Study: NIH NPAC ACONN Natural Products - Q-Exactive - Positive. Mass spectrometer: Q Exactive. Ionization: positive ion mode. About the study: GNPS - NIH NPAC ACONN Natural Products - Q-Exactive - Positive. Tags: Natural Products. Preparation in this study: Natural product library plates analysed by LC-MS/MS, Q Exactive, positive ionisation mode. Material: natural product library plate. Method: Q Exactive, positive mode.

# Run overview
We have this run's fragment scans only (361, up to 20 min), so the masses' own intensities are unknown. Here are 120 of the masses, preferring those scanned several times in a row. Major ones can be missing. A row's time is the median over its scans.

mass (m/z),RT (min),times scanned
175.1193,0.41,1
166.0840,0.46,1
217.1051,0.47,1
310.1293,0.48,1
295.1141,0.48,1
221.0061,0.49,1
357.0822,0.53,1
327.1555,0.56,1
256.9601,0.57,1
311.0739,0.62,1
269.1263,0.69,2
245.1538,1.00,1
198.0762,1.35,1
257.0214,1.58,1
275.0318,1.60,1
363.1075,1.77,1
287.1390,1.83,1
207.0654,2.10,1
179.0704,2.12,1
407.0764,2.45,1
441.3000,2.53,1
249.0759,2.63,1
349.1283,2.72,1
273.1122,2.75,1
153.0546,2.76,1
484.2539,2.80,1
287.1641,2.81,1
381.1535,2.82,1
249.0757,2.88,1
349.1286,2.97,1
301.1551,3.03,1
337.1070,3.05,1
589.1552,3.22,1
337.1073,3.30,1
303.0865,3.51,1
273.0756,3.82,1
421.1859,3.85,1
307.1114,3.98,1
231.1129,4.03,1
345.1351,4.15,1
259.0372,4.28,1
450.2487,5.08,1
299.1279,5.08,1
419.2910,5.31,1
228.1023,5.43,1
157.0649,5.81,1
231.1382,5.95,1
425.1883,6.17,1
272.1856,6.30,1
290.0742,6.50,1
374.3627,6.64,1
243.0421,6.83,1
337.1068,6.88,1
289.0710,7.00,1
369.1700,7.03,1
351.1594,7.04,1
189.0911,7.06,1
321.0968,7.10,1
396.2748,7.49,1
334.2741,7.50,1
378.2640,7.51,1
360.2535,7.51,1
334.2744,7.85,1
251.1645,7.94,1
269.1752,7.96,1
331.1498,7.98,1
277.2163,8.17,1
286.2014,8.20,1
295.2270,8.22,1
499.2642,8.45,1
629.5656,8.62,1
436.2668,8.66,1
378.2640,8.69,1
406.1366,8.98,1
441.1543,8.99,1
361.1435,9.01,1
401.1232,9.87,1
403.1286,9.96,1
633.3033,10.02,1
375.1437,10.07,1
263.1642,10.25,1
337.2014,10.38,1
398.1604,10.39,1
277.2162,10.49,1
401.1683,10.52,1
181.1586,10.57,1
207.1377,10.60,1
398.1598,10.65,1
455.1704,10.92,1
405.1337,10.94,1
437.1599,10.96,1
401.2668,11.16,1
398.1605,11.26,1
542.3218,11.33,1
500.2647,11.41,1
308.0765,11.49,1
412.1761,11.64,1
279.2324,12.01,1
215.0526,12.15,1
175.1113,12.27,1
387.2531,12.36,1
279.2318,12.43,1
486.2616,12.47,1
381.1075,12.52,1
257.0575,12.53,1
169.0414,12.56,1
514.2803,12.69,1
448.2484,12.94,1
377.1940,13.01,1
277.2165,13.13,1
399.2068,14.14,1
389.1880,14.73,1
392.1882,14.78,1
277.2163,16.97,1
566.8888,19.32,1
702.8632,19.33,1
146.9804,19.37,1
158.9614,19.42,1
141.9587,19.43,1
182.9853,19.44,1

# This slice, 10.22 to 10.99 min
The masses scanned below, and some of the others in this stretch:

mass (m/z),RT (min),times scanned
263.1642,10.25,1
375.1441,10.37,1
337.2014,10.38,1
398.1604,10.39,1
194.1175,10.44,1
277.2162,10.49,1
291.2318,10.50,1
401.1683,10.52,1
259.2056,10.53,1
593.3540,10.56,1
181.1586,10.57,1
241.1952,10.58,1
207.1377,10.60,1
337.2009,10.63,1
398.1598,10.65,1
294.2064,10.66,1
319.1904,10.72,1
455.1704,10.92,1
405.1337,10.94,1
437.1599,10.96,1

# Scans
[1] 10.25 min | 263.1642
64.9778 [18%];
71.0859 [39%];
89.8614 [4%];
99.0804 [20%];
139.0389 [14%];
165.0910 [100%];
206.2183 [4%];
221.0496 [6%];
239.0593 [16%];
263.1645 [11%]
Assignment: The ion is C16H23O3+. (p = 0.98).
Structure candidates for C16H22O3 [M+H]+, most likely first:
- (2-methoxy-4-prop-2-enylphenyl) hexanoate, C=CCc1ccc(OC(=O)CCCCC)c(OC)c1, p=0.11
- (2-methoxy-4-prop-1-enylphenyl) hexanoate, CC=Cc1ccc(OC(=O)CCCCC)c(OC)c1, p=0.05
- not listed, p=0.84
Peak assignments:
- 263.1645 precursor
- 165.0910 C10H13O2+ loss of C6H10O
- 139.0389 C7H7O3+
- 99.0804 C6H11O+
- 71.0859 C5H11+

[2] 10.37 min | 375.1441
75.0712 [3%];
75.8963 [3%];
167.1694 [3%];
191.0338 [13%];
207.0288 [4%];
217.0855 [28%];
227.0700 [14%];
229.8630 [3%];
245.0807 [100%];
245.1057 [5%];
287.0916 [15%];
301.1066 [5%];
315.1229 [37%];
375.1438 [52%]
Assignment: Ion C20H23O7+, likely [M+H]+ of C20H22O7; structure open. (p = 0.99). Likely class: Coumarins and derivatives.
Structure candidates for C20H22O7 [M+H]+, most likely first:
- CC(=O)OC(C)(C)C1Oc2cc3oc(=O)ccc3cc2C1OC(=O)C(C)C, p=0.23
- CC(=O)OC1c2cc3ccc(=O)oc3cc2OC1C(C)(C)OC(=O)C(C)C (in silico), p=0.10
- CC(=O)OC(C)(C)C1Oc2ccc3ccc(=O)oc3c2C1OC(=O)C(C)C, p=0.04
- not listed, p=0.63
Peak assignments:
- 375.1438 precursor
- 315.1229 C18H19O5+ loss of C2H4O2
- 301.1066 C17H17O5+ loss of C3H6O2
- 287.0916 C16H15O5+ loss of C4H8O2
- 245.0807 C14H13O4+
- 227.0700 C14H11O3+
- 217.0855 C13H13O3+
- 191.0338 C10H7O4+

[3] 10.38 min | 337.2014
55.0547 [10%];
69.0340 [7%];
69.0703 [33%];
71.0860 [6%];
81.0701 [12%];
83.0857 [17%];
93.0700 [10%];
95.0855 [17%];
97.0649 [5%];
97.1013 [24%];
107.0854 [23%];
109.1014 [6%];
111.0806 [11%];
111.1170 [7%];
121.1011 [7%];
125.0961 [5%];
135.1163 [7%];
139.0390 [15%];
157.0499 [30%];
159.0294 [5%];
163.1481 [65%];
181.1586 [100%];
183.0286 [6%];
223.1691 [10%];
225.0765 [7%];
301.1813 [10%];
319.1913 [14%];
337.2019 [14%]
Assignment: The ion is C19H29O5+. (p = 0.93).
Peak assignments:
- 337.2019 precursor
- 319.1913 C19H27O4+ loss of H2O
- 225.0765 C11H13O5+
- 223.1691 C14H23O2+
- 183.0286 C8H7O5+
- 181.1586 C12H21O+
- 163.1481 C12H19+
- 159.0294 C6H7O5+
- 157.0499 C7H9O4+
- 139.0390 C7H7O3+
- 135.1163 C10H15+
- 125.0961 C8H13O+
- 121.1011 C9H13+
- 111.1170 C8H15+
- 111.0806 C7H11O+
- 109.1014 C8H13+
- 107.0854 C8H11+
- 97.1013 C7H13+
- 97.0649 C6H9O+
- 95.0855 C7H11+
- 93.0700 C7H9+
- 83.0857 C6H11+
- 81.0701 C6H9+
- 71.0860 C5H11+
- 69.0703 C5H9+
- 69.0340 C4H5O+
- 55.0547 C4H7+

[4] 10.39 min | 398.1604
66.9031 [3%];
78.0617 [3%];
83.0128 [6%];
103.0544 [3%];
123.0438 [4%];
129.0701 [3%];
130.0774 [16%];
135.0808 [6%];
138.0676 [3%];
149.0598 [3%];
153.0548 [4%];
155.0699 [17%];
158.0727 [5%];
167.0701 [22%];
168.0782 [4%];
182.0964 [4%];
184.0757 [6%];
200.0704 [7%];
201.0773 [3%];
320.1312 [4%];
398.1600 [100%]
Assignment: Tentatively COc1oc(C2CC(=CC(C)=Cc3ccc([N+](=O)[O-])cc3)CO2)c(C)c(=O)c1C (C22H23NO6, [M+H]+). (p = 0.70).
Structure candidates for C22H23NO6 [M+H]+, most likely first:
- COc1oc(C2CC(=CC(C)=Cc3ccc([N+](=O)[O-])cc3)CO2)c(C)c(=O)c1C, p=0.70
- not listed, p=0.30
Peak assignments:
- 398.1600 precursor
- 200.0704 C12H10NO2+
- 184.0757 C12H10NO+
- 182.0964 C13H12N+
- 168.0782 C9H12O3+•
- 167.0701 C9H11O3+
- 158.0727 C11H10O+•
- 155.0699 C8H11O3+
- 153.0548 C8H9O3+
- 149.0598 C9H9O2+
- 138.0676 C8H10O2+•
- 135.0808 C9H11O+
- 130.0774 C10H10+•
- 129.0701 C10H9+
- 123.0438 C7H7O2+
- 103.0544 C8H7+
- 83.0128 C4H3O2+

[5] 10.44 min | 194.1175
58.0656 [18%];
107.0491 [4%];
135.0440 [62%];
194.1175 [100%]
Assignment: Tentatively (4-carboxyphenyl)methyl-trimethylazanium, C[N+](C)(C)Cc1ccc(C(=O)O)cc1 (C11H16NO2, [M]+). (p = 0.58).
Structure candidates for C11H16NO2 [M]+, most likely first:
- (4-carboxyphenyl)methyl-trimethylazanium, C[N+](C)(C)Cc1ccc(C(=O)O)cc1, p=0.58
- (3-carboxyphenyl)methyl-trimethylazanium, C[N+](C)(C)Cc1cccc(C(=O)O)c1, p=0.06
- not listed, p=0.36
Peak assignments:
- 194.1175 precursor
- 135.0440 C8H7O2+ loss of C3H9N
- 107.0491 C7H7O+ loss of C4H9NO
- 58.0656 C3H8N+

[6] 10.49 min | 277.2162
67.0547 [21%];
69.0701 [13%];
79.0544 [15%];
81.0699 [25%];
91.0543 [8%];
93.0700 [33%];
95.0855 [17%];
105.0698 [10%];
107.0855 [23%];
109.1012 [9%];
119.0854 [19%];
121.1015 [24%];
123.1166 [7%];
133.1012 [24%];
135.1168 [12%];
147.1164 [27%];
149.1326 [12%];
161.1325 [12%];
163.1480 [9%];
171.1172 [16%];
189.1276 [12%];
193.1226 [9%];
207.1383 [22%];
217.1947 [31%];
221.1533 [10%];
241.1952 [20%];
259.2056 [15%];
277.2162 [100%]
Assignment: The ion is C18H29O2+. (p = 1.00).
Peak assignments:
- 277.2162 precursor
- 259.2056 C18H27O+ loss of H2O
- 241.1952 C18H25+ loss of 2 H2O
- 221.1533 C14H21O2+ loss of C4H8
- 217.1947 C16H25+ loss of C2H4O2
- 207.1383 C13H19O2+ loss of C5H10
- 193.1226 C12H17O2+ loss of C6H12
- 189.1276 C13H17O+ loss of C5H12O
- 163.1480 C12H19+
- 161.1325 C12H17+
- 149.1326 C11H17+
- 147.1164 C11H15+
- 135.1168 C10H15+
- 133.1012 C10H13+
- 123.1166 C9H15+
- 121.1015 C9H13+
- 119.0854 C9H11+
- 109.1012 C8H13+
- 107.0855 C8H11+
- 105.0698 C8H9+
- 95.0855 C7H11+
- 93.0700 C7H9+
- 91.0543 C7H7+
- 81.0699 C6H9+
- 79.0544 C6H7+
- 69.0701 C5H9+
- 67.0547 C5H7+

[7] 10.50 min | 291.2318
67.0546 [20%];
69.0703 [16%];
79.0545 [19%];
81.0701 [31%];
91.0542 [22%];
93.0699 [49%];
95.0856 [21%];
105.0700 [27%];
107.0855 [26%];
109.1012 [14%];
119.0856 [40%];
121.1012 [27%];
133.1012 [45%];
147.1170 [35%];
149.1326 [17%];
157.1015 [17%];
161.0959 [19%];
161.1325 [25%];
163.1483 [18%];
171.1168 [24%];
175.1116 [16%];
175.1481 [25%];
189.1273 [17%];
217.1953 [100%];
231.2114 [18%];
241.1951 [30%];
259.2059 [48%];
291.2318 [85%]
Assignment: The ion is C19H31O2+. (p = 1.00).
Peak assignments:
- 291.2318 precursor
- 259.2059 C18H27O+ loss of CH4O
- 241.1951 C18H25+
- 231.2114 C17H27+ loss of C2H4O2
- 217.1953 C16H25+ loss of C3H6O2
- 189.1273 C13H17O+
- 175.1481 C13H19+
- 175.1116 C12H15O+
- 163.1483 C12H19+
- 161.1325 C12H17+
- 161.0959 C11H13O+
- 157.1015 C12H13+
- 149.1326 C11H17+
- 147.1170 C11H15+
- 133.1012 C10H13+
- 121.1012 C9H13+
- 119.0856 C9H11+
- 109.1012 C8H13+
- 107.0855 C8H11+
- 105.0700 C8H9+
- 95.0856 C7H11+
- 93.0699 C7H9+
- 91.0542 C7H7+
- 81.0701 C6H9+
- 79.0545 C6H7+
- 69.0703 C5H9+
- 67.0546 C5H7+

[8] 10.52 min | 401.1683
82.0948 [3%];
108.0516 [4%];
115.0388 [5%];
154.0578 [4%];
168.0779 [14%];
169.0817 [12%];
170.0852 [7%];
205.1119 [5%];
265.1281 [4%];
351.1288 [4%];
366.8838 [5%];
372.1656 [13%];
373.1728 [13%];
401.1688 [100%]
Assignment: Precursor loses CO to 373.1728. By mass alone: 115.0388 C5H7O3+. Formula: undetermined. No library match.

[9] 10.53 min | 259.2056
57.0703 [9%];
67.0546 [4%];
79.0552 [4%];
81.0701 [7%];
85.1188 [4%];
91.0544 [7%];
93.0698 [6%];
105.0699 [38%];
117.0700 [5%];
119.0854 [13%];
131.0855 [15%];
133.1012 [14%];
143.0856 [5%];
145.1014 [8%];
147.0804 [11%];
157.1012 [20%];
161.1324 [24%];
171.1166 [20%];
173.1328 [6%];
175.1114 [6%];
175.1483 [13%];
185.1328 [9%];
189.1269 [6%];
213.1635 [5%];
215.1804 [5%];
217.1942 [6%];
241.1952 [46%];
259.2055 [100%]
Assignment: The ion is C18H27O+. (p = 1.00). Likely class: Fatty Acyls.
Peak assignments:
- 259.2055 precursor
- 241.1952 C18H25+ loss of H2O
- 217.1942 C16H25+ loss of C2H2O
- 215.1804 C16H23+ loss of C2H4O
- 213.1635 C16H21+ loss of C2H6O
- 189.1269 C13H17O+ loss of C5H10
- 185.1328 C14H17+ loss of C4H10O
- 175.1483 C13H19+ loss of C5H8O
- 175.1114 C12H15O+ loss of C6H12
- 173.1328 C13H17+ loss of C5H10O
- 171.1166 C13H15+ loss of C5H12O
- 161.1324 C12H17+ loss of C6H10O
- 157.1012 C12H13+
- 147.0804 C10H11O+
- 145.1014 C11H13+
- 143.0856 C11H11+
- 133.1012 C10H13+
- 131.0855 C10H11+
- 119.0854 C9H11+
- 117.0700 C9H9+
- 105.0699 C8H9+
- 93.0698 C7H9+
- 91.0544 C7H7+
- 81.0701 C6H9+
- 79.0552 C6H7+
- 67.0546 C5H7+
- 57.0703 C4H9+

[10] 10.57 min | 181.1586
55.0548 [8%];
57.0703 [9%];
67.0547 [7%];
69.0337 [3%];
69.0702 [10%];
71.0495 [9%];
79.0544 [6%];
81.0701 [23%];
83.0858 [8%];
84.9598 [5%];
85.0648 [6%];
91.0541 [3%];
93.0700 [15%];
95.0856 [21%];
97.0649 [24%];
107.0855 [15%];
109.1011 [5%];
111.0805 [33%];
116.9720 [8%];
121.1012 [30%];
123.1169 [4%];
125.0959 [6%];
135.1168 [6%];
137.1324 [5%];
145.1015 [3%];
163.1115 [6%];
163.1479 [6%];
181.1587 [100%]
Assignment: The ion is C12H21O+. (p = 1.00).
Peak assignments:
- 181.1587 precursor
- 163.1479 C12H19+ loss of H2O
- 137.1324 C10H17+ loss of C2H4O
- 135.1168 C10H15+ loss of C2H6O
- 125.0959 C8H13O+ loss of C4H8
- 123.1169 C9H15+ loss of C3H6O
- 121.1012 C9H13+ loss of C3H8O
- 111.0805 C7H11O+ loss of C5H10
- 109.1011 C8H13+ loss of C4H8O
- 107.0855 C8H11+ loss of C4H10O
- 97.0649 C6H9O+ loss of C6H12
- 95.0856 C7H11+ loss of C5H10O
- 93.0700 C7H9+ loss of C5H12O
- 91.0541 C7H7+
- 85.0648 C5H9O+ loss of C7H12
- 83.0858 C6H11+ loss of C6H10O
- 81.0701 C6H9+
- 79.0544 C6H7+
- 71.0495 C4H7O+
- 69.0702 C5H9+
- 69.0337 C4H5O+
- 67.0547 C5H7+
- 57.0703 C4H9+
- 55.0548 C4H7+

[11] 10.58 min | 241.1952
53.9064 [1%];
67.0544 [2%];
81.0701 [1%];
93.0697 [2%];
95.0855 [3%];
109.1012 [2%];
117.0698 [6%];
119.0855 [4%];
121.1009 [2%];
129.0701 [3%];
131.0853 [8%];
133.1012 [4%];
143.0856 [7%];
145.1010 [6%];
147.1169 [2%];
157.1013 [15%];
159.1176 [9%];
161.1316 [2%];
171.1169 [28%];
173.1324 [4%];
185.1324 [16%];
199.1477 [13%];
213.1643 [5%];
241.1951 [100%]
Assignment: The ion is C18H25+. (p = 0.99).
Peak assignments:
- 241.1951 precursor
- 213.1643 C16H21+ loss of C2H4
- 199.1477 C15H19+ loss of C3H6
- 185.1324 C14H17+ loss of C4H8
- 173.1324 C13H17+ loss of C5H8
- 171.1169 C13H15+ loss of C5H10
- 161.1316 C12H17+ loss of C6H8
- 159.1176 C12H15+ loss of C6H10
- 157.1013 C12H13+ loss of C6H12
- 147.1169 C11H15+ loss of C7H10
- 145.1010 C11H13+ loss of C7H12
- 143.0856 C11H11+ loss of C7H14
- 133.1012 C10H13+
- 131.0853 C10H11+
- 129.0701 C10H9+
- 121.1009 C9H13+
- 119.0855 C9H11+
- 117.0698 C9H9+
- 109.1012 C8H13+
- 95.0855 C7H11+
- 93.0697 C7H9+
- 81.0701 C6H9+
- 67.0544 C5H7+

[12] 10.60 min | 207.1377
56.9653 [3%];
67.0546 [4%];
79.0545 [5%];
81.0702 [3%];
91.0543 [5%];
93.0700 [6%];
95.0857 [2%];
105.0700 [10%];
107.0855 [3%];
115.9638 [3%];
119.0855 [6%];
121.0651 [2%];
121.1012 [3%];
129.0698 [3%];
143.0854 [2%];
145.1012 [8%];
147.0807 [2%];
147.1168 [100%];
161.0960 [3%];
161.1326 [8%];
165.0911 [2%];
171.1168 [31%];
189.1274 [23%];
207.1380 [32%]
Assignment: The ion is C13H19O2+. (p = 1.00).
Peak assignments:
- 207.1380 precursor
- 189.1274 C13H17O+ loss of H2O
- 171.1168 C13H15+ loss of 2 H2O
- 161.1326 C12H17+ loss of CH2O2
- 147.1168 C11H15+ loss of C2H4O2
- 145.1012 C11H13+ loss of C2H6O2
- 119.0855 C9H11+ loss of C4H8O2
- 105.0700 C8H9+
- 93.0700 C7H9+
- 91.0543 C7H7+
- 79.0545 C6H7+
- 67.0546 C5H7+

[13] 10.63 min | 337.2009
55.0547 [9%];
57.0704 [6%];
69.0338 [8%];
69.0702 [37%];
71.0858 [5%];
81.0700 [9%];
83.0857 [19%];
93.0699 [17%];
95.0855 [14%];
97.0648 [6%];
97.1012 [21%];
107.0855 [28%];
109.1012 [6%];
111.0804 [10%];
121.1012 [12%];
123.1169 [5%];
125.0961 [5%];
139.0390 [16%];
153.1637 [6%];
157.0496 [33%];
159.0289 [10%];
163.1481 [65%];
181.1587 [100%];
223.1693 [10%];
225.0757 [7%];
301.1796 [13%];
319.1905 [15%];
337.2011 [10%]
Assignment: The ion is C19H29O5+. (p = 0.93).
Peak assignments:
- 337.2011 precursor
- 319.1905 C19H27O4+ loss of H2O
- 301.1796 C19H25O3+ loss of 2 H2O
- 225.0757 C11H13O5+
- 223.1693 C14H23O2+
- 181.1587 C12H21O+
- 163.1481 C12H19+
- 159.0289 C6H7O5+
- 157.0496 C7H9O4+
- 153.1637 C11H21+
- 139.0390 C7H7O3+
- 125.0961 C8H13O+
- 123.1169 C9H15+
- 121.1012 C9H13+
- 111.0804 C7H11O+
- 109.1012 C8H13+
- 107.0855 C8H11+
- 97.1012 C7H13+
- 97.0648 C6H9O+
- 95.0855 C7H11+
- 93.0699 C7H9+
- 83.0857 C6H11+
- 81.0700 C6H9+
- 71.0858 C5H11+
- 69.0702 C5H9+
- 69.0338 C4H5O+
- 57.0704 C4H9+
- 55.0547 C4H7+

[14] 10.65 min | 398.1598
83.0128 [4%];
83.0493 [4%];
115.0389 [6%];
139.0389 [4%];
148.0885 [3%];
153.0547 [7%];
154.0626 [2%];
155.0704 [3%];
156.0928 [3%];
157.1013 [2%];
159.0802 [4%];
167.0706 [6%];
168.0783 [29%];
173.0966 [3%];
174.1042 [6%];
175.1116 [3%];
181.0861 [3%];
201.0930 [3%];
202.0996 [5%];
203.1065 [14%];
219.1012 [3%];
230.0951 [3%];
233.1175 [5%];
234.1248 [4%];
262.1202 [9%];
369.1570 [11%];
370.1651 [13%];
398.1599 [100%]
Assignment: [M+H]+, C22H23NO6, COc1oc(C2CC(=CC(C)=Cc3ccc([N+](=O)[O-])cc3)CO2)c(C)c(=O)c1C, 2-methoxy-3,5-dimethyl-6-[(4Z)-4-[(E)-2-methyl-3-(4-nitrophenyl)prop-2-enylidene]oxolan-2-yl]pyran-4-one [level 2] Regioisomers cannot be ruled out by MS2. Class: Benzene and substituted derivatives.
Peak assignments:
- 398.1599 precursor
- 370.1651 C21H24NO5+ loss of CO
- 369.1570 C21H23NO5+•
- 262.1202 C15H18O4+•
- 234.1248 C14H18O3+•
- 233.1175 C14H17O3+
- 219.1012 C13H15O3+
- 203.1065 C13H15O2+
- 202.0996 C13H14O2+•
- 181.0861 C10H13O3+
- 175.1116 C12H15O+
- 174.1042 C12H14O+•
- 173.0966 C12H13O+
- 168.0783 C9H12O3+•
- 167.0706 C9H11O3+
- 159.0802 C11H11O+
- 157.1013 C12H13+
- 156.0928 C12H12+•
- 155.0704 C8H11O3+
- 153.0547 C8H9O3+
- 139.0389 C7H7O3+
- 115.0389 C5H7O3+
- 83.0493 C5H7O+
- 83.0128 C4H3O2+

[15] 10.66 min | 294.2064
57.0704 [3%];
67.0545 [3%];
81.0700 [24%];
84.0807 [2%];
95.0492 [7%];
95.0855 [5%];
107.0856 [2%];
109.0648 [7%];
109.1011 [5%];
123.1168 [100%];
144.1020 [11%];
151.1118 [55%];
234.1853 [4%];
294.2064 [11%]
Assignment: Ion C17H28NO3+, likely [M+H]+ of C17H27NO3; structure open. (p = 0.78).
Peak assignments:
- 294.2064 precursor
- 151.1118 C10H15O+
- 144.1020 C7H14NO2+
- 123.1168 C9H15+
- 109.1011 C8H13+
- 109.0648 C7H9O+
- 95.0855 C7H11+
- 95.0492 C6H7O+
- 81.0700 C6H9+

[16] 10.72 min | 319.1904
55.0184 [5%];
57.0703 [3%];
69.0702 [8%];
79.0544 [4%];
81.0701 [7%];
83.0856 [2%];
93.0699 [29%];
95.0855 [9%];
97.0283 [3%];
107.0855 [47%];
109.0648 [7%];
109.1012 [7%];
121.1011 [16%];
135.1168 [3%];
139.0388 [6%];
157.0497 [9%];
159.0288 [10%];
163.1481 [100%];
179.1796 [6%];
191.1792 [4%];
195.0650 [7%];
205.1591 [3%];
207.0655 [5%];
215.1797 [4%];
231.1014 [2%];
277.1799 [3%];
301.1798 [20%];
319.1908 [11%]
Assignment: The ion is C19H27O4+. (p = 0.99).
Peak assignments:
- 319.1908 precursor
- 301.1798 C19H25O3+ loss of H2O
- 207.0655 C11H11O4+
- 195.0650 C10H11O4+
- 179.1796 C13H23+
- 163.1481 C12H19+
- 157.0497 C7H9O4+
- 139.0388 C7H7O3+
- 121.1011 C9H13+
- 109.1012 C8H13+
- 109.0648 C7H9O+
- 107.0855 C8H11+
- 95.0855 C7H11+
- 93.0699 C7H9+
- 81.0701 C6H9+
- 69.0702 C5H9+
- 55.0184 C3H3O+

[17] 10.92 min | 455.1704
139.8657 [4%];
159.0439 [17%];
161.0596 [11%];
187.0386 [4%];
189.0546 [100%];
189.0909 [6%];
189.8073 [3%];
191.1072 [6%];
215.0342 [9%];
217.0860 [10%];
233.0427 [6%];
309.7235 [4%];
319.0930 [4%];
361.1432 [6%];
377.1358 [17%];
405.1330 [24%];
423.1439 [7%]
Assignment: Tentative composition C25H27O8+. (p = 0.77).
Structure candidates for C25H26O8 [M+H]+, most likely first:
- CC=C(C)c1cc(OC)c(C)c2c1Oc1c(COC)c(O)cc(C(C)=CC(=O)O)c1C(=O)O2, p=0.13
- not listed, p=0.87
Peak assignments:
- 423.1439 C24H23O7+ loss of CH4O
- 405.1330 C24H21O6+
- 361.1432 C23H21O4+ loss of C2H6O4
- 217.0860 C13H13O3+
- 215.0342 C12H7O4+
- 191.1072 C12H15O2+
- 189.0909 C12H13O2+
- 189.0546 C11H9O3+
- 187.0386 C11H7O3+
- 161.0596 C10H9O2+
- 159.0439 C10H7O2+

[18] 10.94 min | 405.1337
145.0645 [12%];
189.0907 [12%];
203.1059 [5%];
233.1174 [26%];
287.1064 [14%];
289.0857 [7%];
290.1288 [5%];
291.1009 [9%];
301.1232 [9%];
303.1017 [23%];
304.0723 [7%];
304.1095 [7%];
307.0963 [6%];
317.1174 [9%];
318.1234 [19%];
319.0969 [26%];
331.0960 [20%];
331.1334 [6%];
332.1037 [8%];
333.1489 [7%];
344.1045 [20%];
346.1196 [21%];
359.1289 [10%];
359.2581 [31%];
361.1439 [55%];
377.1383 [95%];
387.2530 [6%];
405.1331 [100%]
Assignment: The ion is C24H21O6+. (p = 0.99).
Peak assignments:
- 405.1331 precursor
- 377.1383 C23H21O5+ loss of CO
- 361.1439 C23H21O4+ loss of CO2
- 359.1289 C23H19O4+ loss of CH2O2
- 346.1196 C22H18O4+•
- 344.1045 C22H16O4+•
- 333.1489 C22H21O3+ loss of C2O3
- 331.1334 C22H19O3+ loss of C2H2O3
- 331.0960 C21H15O4+ loss of C3H6O2
- 319.0969 C20H15O4+ loss of C4H6O2
- 317.1174 C21H17O3+ loss of C3H4O3
- 307.0963 C19H15O4+ loss of C5H6O2
- 303.1017 C20H15O3+
- 301.1232 C21H17O2+
- 291.1009 C19H15O3+
- 289.0857 C19H13O3+
- 287.1064 C20H15O2+
- 203.1059 C13H15O2+
- 189.0907 C12H13O2+
- 145.0645 C10H9O+

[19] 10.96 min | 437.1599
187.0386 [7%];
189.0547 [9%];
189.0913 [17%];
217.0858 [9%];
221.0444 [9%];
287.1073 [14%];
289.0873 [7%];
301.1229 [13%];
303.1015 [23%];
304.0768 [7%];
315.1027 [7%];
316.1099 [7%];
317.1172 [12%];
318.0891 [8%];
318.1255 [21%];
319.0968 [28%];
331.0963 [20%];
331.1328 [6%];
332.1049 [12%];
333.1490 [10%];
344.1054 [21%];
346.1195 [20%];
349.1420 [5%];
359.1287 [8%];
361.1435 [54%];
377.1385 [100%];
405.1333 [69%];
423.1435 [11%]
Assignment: The ion is C25H25O7+. (p = 0.98).
Structure candidates for C25H26O8 [M+H-H2O]+, most likely first:
- CC=C(C)c1cc(OC)c(C)c2c1Oc1c(COC)c(O)cc(C(C)=CC(=O)O)c1C(=O)O2, p=0.22
- not listed, p=0.78
Peak assignments:
- 423.1435 C24H23O7+ loss of CH2
- 405.1333 C24H21O6+ loss of CH4O
- 377.1385 C23H21O5+ loss of C2H4O2
- 361.1435 C23H21O4+ loss of C2H4O3
- 359.1287 C23H19O4+ loss of C2H6O3
- 346.1195 C22H18O4+•
- 344.1054 C22H16O4+•
- 333.1490 C22H21O3+
- 332.1049 C21H16O4+•
- 331.1328 C22H19O3+
- 331.0963 C21H15O4+
- 319.0968 C20H15O4+
- 318.1255 C21H18O3+•
- 317.1172 C21H17O3+
- 315.1027 C21H15O3+
- 303.1015 C20H15O3+
- 301.1229 C21H17O2+
- 287.1073 C20H15O2+
- 221.0444 C11H9O5+
- 217.0858 C13H13O3+
- 189.0913 C12H13O2+
- 189.0547 C11H9O3+
- 187.0386 C11H7O3+

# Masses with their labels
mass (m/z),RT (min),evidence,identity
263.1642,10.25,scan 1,C16H23O3+
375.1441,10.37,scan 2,probably C20H22O7 [M+H]+
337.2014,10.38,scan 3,C19H29O5+
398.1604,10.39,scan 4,"tentatively COc1oc(C2CC(=CC(C)=Cc3ccc([N+](=O)[O-])cc3)CO2)c(C)c(=O)c1C, C22H23NO6 [M+H]+"
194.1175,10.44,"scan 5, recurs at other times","tentatively (4-carboxyphenyl)methyl-trimethylazanium, C11H16NO2 [M]+, usually a lab contaminant (perhaps background, or a peak's tail)"
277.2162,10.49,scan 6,C18H29O2+
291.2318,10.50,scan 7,C19H31O2+
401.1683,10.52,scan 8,unknown
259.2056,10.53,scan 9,C18H27O+
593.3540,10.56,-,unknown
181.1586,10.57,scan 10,C12H21O+
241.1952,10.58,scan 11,C18H25+
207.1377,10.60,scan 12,C13H19O2+
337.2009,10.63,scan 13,C19H29O5+
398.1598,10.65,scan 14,"putatively 2-methoxy-3,5-dimethyl-6-[(4Z)-4-[(E)-2-methyl-3-(4-nitrophenyl)prop-2-enylidene]oxolan-2-yl]pyran-4-one, C22H23NO6 [M+H]+"
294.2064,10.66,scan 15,probably C17H27NO3 [M+H]+
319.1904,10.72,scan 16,C19H27O4+
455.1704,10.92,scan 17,tentatively C25H27O8+
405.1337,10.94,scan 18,C24H21O6+
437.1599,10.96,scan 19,C25H25O7+